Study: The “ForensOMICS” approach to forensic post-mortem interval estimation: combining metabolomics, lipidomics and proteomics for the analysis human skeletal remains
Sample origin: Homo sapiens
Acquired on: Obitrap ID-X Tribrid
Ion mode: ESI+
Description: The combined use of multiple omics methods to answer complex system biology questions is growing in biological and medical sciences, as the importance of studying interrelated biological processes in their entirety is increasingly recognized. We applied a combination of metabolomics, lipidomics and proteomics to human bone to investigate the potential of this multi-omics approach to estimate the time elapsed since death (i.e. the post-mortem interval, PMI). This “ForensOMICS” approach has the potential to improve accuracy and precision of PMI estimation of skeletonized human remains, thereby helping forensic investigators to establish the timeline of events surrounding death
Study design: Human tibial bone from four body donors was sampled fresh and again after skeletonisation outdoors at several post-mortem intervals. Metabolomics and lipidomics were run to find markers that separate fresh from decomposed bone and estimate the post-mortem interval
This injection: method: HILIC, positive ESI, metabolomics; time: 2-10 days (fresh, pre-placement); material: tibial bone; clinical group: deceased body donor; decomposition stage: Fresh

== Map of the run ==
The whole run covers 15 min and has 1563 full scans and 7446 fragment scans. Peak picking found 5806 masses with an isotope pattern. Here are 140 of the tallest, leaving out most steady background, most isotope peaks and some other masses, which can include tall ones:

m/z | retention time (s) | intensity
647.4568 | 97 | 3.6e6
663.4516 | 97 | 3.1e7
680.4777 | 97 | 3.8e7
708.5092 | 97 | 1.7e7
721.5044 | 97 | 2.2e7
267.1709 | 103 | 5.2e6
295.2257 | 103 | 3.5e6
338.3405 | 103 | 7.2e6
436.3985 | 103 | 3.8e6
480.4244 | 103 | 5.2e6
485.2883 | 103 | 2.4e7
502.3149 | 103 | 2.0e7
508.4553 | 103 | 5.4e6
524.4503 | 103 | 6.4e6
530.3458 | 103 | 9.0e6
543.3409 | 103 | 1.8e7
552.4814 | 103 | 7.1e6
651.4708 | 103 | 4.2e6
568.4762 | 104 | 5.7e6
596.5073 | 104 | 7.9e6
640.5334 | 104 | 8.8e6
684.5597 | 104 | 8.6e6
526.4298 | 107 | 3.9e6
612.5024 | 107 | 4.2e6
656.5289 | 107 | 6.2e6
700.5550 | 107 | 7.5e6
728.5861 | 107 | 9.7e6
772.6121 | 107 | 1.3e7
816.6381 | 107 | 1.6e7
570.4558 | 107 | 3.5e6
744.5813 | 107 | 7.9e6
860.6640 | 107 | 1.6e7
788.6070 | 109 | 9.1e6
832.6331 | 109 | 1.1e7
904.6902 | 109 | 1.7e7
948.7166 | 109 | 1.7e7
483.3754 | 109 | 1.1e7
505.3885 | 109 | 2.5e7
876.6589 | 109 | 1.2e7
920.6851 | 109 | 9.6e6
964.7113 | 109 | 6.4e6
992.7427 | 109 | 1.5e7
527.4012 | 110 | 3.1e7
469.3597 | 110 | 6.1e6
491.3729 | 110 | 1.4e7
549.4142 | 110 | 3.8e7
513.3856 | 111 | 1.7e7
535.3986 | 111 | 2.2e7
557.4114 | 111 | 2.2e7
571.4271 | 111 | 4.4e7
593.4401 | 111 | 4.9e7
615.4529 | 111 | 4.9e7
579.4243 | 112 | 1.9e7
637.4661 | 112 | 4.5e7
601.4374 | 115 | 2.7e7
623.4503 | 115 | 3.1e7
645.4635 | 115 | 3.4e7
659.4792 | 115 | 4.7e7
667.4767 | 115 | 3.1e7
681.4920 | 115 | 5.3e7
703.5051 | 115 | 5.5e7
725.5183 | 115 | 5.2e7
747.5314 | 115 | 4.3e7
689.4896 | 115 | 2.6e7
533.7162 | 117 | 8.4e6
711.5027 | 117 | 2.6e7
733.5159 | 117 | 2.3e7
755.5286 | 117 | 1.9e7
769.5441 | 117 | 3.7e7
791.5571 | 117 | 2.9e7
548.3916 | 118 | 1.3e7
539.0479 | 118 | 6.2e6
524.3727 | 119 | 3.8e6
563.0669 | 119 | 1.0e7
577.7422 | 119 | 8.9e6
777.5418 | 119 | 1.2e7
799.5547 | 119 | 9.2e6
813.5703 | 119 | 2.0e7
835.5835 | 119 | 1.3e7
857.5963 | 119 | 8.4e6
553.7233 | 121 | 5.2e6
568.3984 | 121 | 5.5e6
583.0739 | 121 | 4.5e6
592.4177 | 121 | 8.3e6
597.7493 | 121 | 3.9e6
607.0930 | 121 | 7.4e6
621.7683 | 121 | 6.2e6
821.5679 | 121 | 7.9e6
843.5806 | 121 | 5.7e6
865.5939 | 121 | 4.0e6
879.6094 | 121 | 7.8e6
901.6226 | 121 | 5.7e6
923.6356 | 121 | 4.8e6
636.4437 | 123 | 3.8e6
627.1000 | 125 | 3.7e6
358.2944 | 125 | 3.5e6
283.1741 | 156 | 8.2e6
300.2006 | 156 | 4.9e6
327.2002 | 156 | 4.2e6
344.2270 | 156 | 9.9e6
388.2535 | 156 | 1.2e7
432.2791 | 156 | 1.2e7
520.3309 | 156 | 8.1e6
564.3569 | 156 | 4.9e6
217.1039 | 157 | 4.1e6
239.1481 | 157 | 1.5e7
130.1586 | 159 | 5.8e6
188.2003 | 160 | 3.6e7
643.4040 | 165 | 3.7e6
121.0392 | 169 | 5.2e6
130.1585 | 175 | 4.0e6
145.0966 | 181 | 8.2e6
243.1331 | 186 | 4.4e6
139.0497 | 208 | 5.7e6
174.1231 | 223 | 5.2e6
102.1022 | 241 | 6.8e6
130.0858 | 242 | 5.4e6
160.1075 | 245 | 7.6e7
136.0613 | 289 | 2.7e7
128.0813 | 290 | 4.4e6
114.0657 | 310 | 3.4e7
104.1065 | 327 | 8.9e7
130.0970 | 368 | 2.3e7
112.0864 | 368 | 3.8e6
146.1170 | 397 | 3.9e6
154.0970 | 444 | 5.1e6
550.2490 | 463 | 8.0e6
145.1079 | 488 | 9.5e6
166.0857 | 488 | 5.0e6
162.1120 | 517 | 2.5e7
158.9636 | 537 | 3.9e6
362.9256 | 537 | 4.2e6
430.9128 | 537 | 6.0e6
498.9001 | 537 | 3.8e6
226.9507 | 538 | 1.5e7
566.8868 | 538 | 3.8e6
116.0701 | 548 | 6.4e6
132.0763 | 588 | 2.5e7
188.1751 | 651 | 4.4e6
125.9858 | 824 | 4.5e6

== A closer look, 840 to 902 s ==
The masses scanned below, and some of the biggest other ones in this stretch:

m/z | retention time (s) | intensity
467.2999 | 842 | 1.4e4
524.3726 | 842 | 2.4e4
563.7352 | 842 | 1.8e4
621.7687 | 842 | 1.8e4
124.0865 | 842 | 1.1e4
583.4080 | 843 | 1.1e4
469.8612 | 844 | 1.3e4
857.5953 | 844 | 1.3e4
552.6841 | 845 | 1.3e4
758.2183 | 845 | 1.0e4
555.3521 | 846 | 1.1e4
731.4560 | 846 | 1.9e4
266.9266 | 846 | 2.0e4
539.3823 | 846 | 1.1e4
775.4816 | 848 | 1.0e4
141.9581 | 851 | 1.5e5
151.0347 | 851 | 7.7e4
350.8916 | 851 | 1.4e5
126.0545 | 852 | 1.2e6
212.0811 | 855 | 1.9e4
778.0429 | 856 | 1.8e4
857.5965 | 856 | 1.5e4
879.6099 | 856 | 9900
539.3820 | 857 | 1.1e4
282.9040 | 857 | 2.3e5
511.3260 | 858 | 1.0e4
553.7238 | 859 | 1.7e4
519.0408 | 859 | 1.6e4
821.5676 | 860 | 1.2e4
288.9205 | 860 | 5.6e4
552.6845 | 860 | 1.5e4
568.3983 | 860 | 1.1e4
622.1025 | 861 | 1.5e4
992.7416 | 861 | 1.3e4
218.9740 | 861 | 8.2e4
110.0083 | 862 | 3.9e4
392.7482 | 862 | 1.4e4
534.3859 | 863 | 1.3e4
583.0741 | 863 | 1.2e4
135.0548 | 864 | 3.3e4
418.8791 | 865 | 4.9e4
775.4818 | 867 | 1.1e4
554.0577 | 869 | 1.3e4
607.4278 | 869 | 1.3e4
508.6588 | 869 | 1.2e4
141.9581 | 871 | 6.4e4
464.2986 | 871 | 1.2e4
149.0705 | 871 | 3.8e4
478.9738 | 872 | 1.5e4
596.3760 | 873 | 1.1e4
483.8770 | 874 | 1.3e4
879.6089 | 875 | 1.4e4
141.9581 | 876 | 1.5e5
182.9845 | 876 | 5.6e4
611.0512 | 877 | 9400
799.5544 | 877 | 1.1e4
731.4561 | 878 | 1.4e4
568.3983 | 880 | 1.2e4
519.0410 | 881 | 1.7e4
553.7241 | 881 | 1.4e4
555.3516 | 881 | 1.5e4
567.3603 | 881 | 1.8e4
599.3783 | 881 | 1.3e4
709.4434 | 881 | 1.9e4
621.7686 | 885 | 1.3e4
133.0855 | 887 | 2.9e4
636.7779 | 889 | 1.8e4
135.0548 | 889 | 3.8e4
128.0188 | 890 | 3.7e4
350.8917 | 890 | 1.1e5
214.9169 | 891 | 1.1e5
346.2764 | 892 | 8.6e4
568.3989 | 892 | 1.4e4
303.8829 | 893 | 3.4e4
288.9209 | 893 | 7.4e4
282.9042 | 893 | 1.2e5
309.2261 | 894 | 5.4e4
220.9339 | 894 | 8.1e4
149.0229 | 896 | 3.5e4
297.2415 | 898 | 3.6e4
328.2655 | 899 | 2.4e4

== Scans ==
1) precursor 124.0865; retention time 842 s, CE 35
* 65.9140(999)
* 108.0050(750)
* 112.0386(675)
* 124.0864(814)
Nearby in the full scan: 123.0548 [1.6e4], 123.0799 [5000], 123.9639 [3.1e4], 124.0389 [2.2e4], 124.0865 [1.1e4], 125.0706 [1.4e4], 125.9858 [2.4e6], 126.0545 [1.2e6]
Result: Tentative composition C6H10N3+. The spectrum may be mixed.

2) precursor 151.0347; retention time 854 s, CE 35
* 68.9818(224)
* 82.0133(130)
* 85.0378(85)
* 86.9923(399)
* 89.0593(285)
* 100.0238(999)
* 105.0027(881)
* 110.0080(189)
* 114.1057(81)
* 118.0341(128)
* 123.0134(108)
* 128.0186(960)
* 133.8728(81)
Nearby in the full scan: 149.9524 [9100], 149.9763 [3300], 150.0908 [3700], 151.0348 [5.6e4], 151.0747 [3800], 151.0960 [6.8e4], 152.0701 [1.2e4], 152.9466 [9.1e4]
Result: Likely magnesium adduct ion: MgC5H7N2O2+. (p = 0.79) The spectrum may be mixed.

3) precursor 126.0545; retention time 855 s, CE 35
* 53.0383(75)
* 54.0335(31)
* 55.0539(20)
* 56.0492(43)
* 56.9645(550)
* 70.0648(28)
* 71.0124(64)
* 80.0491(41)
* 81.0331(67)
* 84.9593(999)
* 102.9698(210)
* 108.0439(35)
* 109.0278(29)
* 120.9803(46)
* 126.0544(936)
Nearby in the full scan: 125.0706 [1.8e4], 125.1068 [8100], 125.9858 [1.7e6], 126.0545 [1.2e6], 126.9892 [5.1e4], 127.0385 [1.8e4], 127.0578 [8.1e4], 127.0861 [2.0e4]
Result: The ion is C6H8NO2+. Some main peaks are unassigned, so the spectrum may be mixed. The spectrum may be mixed.

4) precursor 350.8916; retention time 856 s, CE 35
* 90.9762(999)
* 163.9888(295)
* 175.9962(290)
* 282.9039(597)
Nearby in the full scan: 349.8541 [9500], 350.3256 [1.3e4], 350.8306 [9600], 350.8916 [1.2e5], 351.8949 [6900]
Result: Reads as inorganic or metal-containing ion. (p = 0.65)

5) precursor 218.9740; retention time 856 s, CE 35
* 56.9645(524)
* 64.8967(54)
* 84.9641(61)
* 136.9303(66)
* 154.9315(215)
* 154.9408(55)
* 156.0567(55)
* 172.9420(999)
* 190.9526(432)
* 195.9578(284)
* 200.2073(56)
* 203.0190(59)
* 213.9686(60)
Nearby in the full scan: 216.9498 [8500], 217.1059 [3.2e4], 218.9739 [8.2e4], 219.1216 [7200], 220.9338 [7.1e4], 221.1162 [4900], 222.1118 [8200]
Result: Reads as inorganic or metal-containing ion. (p = 0.80)

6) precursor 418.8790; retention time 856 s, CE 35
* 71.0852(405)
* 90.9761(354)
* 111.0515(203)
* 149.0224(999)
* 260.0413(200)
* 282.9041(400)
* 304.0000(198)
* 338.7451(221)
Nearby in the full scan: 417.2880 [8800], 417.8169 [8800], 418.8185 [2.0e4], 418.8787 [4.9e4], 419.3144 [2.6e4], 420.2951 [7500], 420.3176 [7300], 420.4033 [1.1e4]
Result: Reads as inorganic or metal-containing ion. This scan alone may not settle the call. (p = 0.78)

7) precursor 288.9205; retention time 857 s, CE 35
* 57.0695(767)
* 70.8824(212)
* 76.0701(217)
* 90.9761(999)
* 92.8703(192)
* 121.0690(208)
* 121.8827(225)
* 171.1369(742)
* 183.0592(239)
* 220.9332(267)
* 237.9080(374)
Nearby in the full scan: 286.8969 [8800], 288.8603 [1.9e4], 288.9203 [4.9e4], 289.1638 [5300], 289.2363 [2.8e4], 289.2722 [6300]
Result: Unknown. The spectrum may be mixed.

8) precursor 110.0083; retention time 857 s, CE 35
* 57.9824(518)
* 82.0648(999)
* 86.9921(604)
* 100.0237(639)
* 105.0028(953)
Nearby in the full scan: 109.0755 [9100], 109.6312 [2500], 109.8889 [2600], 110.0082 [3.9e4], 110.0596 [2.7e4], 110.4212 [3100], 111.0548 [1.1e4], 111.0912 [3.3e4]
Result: Likely magnesium adduct ion: MgC3H4NO2+. (p = 0.64)

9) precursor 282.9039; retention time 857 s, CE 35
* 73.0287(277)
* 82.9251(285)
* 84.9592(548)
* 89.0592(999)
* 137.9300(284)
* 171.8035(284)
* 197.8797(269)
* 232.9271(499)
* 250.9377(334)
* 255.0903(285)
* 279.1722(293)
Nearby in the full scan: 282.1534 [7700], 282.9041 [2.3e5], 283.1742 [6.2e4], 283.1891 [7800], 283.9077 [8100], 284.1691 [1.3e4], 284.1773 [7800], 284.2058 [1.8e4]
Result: Reads as inorganic or metal-containing ion. (p = 0.65)

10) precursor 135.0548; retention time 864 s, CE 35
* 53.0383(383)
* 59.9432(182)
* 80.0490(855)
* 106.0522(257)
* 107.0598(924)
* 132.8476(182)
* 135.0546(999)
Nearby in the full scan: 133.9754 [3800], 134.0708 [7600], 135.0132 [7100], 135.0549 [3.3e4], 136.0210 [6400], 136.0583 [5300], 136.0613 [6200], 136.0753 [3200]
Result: The ion is C7H7N2O+. (p = 1.00).
Fragment ions:
  53.0383 C4H5+ (C3H2N2O lost)
  80.0490 C5H6N+ (C2HNO lost)
  106.0522 C6H6N2+•
  107.0598 C6H7N2+ (CO lost)
  135.0546 precursor

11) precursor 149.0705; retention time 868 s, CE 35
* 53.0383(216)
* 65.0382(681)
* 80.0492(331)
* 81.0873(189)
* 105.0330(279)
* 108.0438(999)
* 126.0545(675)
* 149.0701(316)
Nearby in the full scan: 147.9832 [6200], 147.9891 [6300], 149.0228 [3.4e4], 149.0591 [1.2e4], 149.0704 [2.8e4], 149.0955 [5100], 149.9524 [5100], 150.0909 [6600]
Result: The ion is C8H9N2O+. (p = 0.99).
Fragment ions:
  53.0383 C4H5+ (C4H4N2O lost)
  65.0382 C5H5+ (C3H4N2O lost)
  80.0492 C5H6N+ (C3H3NO lost)
  105.0330 C7H5O+ (CH4N2 lost)
  108.0438 C6H6NO+ (C2H3N lost)
  149.0701 precursor

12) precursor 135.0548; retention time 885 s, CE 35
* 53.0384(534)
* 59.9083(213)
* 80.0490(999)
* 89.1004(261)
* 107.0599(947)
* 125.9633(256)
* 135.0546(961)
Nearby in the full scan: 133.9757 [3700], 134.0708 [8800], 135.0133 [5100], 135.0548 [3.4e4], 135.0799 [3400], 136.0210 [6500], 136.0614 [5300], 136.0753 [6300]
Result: The ion is C7H7N2O+. (p = 1.00).
Fragment ions:
  53.0384 C4H5+ (C3H2N2O lost)
  80.0490 C5H6N+ (C2HNO lost)
  107.0599 C6H7N2+ (CO lost)
  135.0546 precursor

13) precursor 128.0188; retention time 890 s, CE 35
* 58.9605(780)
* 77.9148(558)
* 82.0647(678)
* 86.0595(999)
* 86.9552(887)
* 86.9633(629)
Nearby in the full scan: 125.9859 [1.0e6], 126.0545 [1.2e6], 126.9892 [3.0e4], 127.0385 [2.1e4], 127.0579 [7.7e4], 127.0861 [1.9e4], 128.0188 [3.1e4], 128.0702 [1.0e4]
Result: Reads as inorganic or metal-containing ion. (p = 0.80) The spectrum may be mixed.

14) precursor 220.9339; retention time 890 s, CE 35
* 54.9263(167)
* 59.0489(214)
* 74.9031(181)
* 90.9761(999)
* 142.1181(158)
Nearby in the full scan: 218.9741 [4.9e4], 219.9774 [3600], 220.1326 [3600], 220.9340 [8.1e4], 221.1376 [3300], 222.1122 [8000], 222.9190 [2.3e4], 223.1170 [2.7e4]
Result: Reads as inorganic or metal-containing ion. (p = 0.65)

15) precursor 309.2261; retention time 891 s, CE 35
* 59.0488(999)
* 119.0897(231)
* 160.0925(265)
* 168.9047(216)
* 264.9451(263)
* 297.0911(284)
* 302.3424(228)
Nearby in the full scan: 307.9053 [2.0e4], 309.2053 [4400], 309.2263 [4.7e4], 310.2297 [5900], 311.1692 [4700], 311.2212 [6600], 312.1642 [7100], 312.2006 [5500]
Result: [M+H]+ of C15H32O6; best candidate, uncertain: PPG (5), CC(O)COC(C)COC(C)COC(C)COC(C)CO. Some main peaks are unassigned, so the spectrum may be mixed.

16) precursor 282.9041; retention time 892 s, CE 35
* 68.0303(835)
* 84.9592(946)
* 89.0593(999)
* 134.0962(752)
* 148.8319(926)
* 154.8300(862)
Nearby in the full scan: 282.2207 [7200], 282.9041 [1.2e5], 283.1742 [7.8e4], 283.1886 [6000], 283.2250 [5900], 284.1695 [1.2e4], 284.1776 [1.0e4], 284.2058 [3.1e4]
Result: Reads as inorganic or metal-containing ion. This scan alone may not settle the call. (p = 0.78)

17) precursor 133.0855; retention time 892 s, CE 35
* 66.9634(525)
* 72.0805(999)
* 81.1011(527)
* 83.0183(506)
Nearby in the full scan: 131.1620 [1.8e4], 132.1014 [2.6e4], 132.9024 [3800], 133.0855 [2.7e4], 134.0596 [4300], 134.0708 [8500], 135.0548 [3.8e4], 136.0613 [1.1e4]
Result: Tentative composition C6H13O3+. Some main peaks are unassigned, so the spectrum may be mixed.

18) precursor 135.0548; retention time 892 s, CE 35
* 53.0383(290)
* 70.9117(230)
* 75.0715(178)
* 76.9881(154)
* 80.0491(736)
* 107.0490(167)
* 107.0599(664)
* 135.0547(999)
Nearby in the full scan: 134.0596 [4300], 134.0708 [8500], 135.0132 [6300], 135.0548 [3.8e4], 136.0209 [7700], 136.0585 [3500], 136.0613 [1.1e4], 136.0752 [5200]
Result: The ion is C7H7N2O+. (p = 1.00).
Fragment ions:
  53.0383 C4H5+ (C3H2N2O lost)
  80.0491 C5H6N+ (C2HNO lost)
  107.0599 C6H7N2+ (CO lost)
  135.0547 precursor

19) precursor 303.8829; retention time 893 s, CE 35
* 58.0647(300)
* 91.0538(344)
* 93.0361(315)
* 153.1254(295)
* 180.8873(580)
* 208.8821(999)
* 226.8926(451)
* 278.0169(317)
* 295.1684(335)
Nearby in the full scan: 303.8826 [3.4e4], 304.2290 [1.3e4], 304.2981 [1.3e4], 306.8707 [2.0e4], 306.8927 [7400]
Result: Reads as inorganic or metal-containing ion. (p = 0.80)

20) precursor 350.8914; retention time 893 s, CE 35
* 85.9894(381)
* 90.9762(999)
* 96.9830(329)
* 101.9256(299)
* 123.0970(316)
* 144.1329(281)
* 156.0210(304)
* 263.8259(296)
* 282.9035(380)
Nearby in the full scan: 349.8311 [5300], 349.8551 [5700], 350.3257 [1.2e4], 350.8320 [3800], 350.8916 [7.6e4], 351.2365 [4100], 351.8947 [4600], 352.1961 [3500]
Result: Reads as inorganic or metal-containing ion. This scan alone may not settle the call. (p = 0.78)

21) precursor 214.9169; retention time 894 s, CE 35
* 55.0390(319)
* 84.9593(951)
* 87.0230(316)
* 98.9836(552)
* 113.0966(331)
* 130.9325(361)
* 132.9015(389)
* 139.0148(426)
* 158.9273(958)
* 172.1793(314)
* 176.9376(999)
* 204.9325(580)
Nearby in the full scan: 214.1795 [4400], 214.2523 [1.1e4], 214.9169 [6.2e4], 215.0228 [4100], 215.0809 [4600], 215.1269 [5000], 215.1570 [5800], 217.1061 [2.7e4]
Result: Reads as inorganic or metal-containing ion. (p = 0.80)

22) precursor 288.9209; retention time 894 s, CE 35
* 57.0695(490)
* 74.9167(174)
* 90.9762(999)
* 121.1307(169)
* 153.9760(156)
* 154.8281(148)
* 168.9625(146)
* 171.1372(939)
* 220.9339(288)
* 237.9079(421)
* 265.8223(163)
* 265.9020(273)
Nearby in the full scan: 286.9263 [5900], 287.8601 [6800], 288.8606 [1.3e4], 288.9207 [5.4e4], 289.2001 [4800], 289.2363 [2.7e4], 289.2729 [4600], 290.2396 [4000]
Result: No annotation.

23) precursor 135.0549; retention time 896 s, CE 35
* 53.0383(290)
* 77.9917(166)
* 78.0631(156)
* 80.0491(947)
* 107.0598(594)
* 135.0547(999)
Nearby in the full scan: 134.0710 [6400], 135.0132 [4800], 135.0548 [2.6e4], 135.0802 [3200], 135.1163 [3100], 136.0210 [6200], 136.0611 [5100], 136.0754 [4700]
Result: The ion is C7H7N2O+. (p = 0.99).
Candidates, with the chance of each:
  5,6-dihydropyrrolo[2,3-c]pyridin-7-one, O=C1NCC=C2C=CN=C12 as [M+H]+ (8%)
  3,5-diaminobenzoic acid, Nc1cc(N)cc(C(=O)O)c1 as [M+H-H2O]+ (5%)
  something else (87%)
Fragment ions:
  53.0383 C4H5+ (C3H2N2O lost)
  80.0491 C5H6N+ (C2HNO lost)
  107.0598 C6H7N2+ (CO lost)
  135.0547 precursor

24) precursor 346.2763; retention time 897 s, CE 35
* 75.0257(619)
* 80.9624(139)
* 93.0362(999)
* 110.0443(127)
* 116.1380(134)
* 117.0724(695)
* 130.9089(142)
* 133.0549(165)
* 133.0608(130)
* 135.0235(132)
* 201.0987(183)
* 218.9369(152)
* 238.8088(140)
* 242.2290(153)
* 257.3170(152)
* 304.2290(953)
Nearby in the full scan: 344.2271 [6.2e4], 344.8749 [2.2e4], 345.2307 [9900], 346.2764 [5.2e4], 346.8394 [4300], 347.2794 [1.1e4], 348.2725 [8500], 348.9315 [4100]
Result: Formula candidates: C19H40NO2S+, score 0.23. Precursor loses C3H6 to 304.2290.

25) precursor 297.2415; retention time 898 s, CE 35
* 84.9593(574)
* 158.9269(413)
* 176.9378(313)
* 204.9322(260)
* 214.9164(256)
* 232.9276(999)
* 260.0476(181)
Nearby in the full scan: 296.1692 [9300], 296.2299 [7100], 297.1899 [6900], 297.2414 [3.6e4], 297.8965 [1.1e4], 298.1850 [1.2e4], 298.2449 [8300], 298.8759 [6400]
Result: Reads as inorganic or metal-containing ion. (p = 0.80)

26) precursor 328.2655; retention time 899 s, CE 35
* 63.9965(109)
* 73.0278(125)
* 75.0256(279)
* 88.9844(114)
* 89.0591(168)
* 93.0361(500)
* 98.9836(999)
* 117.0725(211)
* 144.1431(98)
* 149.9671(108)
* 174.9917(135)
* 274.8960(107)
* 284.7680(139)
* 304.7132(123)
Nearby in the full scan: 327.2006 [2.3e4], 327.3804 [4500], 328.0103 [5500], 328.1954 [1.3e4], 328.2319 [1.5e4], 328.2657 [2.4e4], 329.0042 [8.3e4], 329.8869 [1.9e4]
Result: Not annotated. The spectrum may be mixed.

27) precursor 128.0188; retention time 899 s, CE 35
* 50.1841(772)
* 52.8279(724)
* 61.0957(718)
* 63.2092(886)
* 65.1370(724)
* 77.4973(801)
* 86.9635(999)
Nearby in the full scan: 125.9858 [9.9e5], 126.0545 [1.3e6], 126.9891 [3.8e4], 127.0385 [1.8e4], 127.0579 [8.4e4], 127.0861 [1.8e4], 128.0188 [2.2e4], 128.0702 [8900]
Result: Reads as inorganic or metal-containing ion. This scan alone may not settle the call. (p = 0.78) The spectrum may be mixed.

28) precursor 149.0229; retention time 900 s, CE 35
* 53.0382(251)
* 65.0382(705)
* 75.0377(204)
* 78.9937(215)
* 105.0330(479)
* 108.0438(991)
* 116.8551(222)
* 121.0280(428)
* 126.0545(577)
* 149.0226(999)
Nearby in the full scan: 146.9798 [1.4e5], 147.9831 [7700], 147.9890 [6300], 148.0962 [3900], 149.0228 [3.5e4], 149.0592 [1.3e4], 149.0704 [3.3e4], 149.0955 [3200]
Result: The ion is C8H5O3+. The spectrum may be mixed.

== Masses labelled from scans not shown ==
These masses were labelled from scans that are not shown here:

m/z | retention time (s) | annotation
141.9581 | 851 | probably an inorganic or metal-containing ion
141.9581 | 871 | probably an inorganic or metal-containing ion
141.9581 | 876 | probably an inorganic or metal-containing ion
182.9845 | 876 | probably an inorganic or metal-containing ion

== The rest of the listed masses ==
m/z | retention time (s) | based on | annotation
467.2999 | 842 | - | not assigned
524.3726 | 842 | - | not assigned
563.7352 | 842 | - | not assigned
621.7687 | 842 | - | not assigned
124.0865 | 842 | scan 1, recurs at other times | tentatively C6H10N3+ (the spectrum may be mixed) (perhaps background, or a peak's tail)
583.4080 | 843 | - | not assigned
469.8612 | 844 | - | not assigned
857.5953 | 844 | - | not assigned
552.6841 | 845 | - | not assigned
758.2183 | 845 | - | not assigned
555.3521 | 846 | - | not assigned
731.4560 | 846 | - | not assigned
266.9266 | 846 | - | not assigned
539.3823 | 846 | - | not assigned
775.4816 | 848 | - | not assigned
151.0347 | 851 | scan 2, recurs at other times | probably a magnesium adduct ion (perhaps background, or a peak's tail)
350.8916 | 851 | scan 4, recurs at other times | probably an inorganic or metal-containing ion (perhaps background, or a peak's tail)
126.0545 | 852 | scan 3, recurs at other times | probably C6H8NO2+ (the spectrum may be mixed) (perhaps background, or a peak's tail)
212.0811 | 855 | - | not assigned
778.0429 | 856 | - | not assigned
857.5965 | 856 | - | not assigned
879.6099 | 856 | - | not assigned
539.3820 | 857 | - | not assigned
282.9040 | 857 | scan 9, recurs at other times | probably an inorganic or metal-containing ion (perhaps background, or a peak's tail)
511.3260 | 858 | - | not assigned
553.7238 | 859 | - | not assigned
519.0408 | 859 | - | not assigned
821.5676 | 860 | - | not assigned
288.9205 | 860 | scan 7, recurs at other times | not assigned (perhaps background, or a peak's tail)
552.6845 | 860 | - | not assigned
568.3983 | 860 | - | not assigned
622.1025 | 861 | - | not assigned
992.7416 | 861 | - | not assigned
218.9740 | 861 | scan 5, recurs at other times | probably an inorganic or metal-containing ion (perhaps background, or a peak's tail)
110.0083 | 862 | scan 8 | probably a magnesium adduct ion
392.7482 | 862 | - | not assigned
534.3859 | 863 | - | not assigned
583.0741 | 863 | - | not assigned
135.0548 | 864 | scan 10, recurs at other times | C7H7N2O+ (perhaps background, or a peak's tail)
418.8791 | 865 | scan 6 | probably an inorganic or metal-containing ion
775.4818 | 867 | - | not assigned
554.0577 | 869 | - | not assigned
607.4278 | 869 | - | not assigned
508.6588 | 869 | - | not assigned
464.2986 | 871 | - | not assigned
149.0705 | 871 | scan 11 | C8H9N2O+
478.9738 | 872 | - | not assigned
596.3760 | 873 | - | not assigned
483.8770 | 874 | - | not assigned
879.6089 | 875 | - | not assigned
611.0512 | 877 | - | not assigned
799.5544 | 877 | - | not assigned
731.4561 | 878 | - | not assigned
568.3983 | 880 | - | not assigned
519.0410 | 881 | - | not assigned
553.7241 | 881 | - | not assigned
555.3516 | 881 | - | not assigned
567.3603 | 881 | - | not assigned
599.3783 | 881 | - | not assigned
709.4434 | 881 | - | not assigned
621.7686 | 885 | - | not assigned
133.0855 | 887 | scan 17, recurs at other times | tentatively C6H13O3+ (the spectrum may be mixed) (perhaps background, or a peak's tail)
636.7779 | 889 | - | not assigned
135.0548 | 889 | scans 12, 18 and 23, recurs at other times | C7H7N2O+ (perhaps background, or a peak's tail)
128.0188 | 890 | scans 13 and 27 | probably an inorganic or metal-containing ion
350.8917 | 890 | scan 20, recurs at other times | probably an inorganic or metal-containing ion (perhaps background, or a peak's tail)
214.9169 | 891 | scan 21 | probably an inorganic or metal-containing ion
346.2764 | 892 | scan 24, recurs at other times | not assigned (perhaps background, or a peak's tail)
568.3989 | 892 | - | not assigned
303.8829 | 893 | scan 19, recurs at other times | probably an inorganic or metal-containing ion (perhaps background, or a peak's tail)
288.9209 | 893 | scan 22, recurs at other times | not assigned (perhaps background, or a peak's tail)
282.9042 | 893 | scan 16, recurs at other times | probably an inorganic or metal-containing ion (perhaps background, or a peak's tail)
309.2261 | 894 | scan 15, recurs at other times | tentatively PPG (5), C15H32O6 [M+H]+ (the spectrum may be mixed), usually a lab contaminant (perhaps background, or a peak's tail)
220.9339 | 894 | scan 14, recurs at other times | probably an inorganic or metal-containing ion (perhaps background, or a peak's tail)
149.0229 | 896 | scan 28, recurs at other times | probably C8H5O3+ (the spectrum may be mixed) (perhaps background, or a peak's tail)
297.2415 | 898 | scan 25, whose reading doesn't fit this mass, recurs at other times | not assigned (perhaps background, or a peak's tail)
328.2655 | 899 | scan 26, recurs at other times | not assigned (perhaps background, or a peak's tail)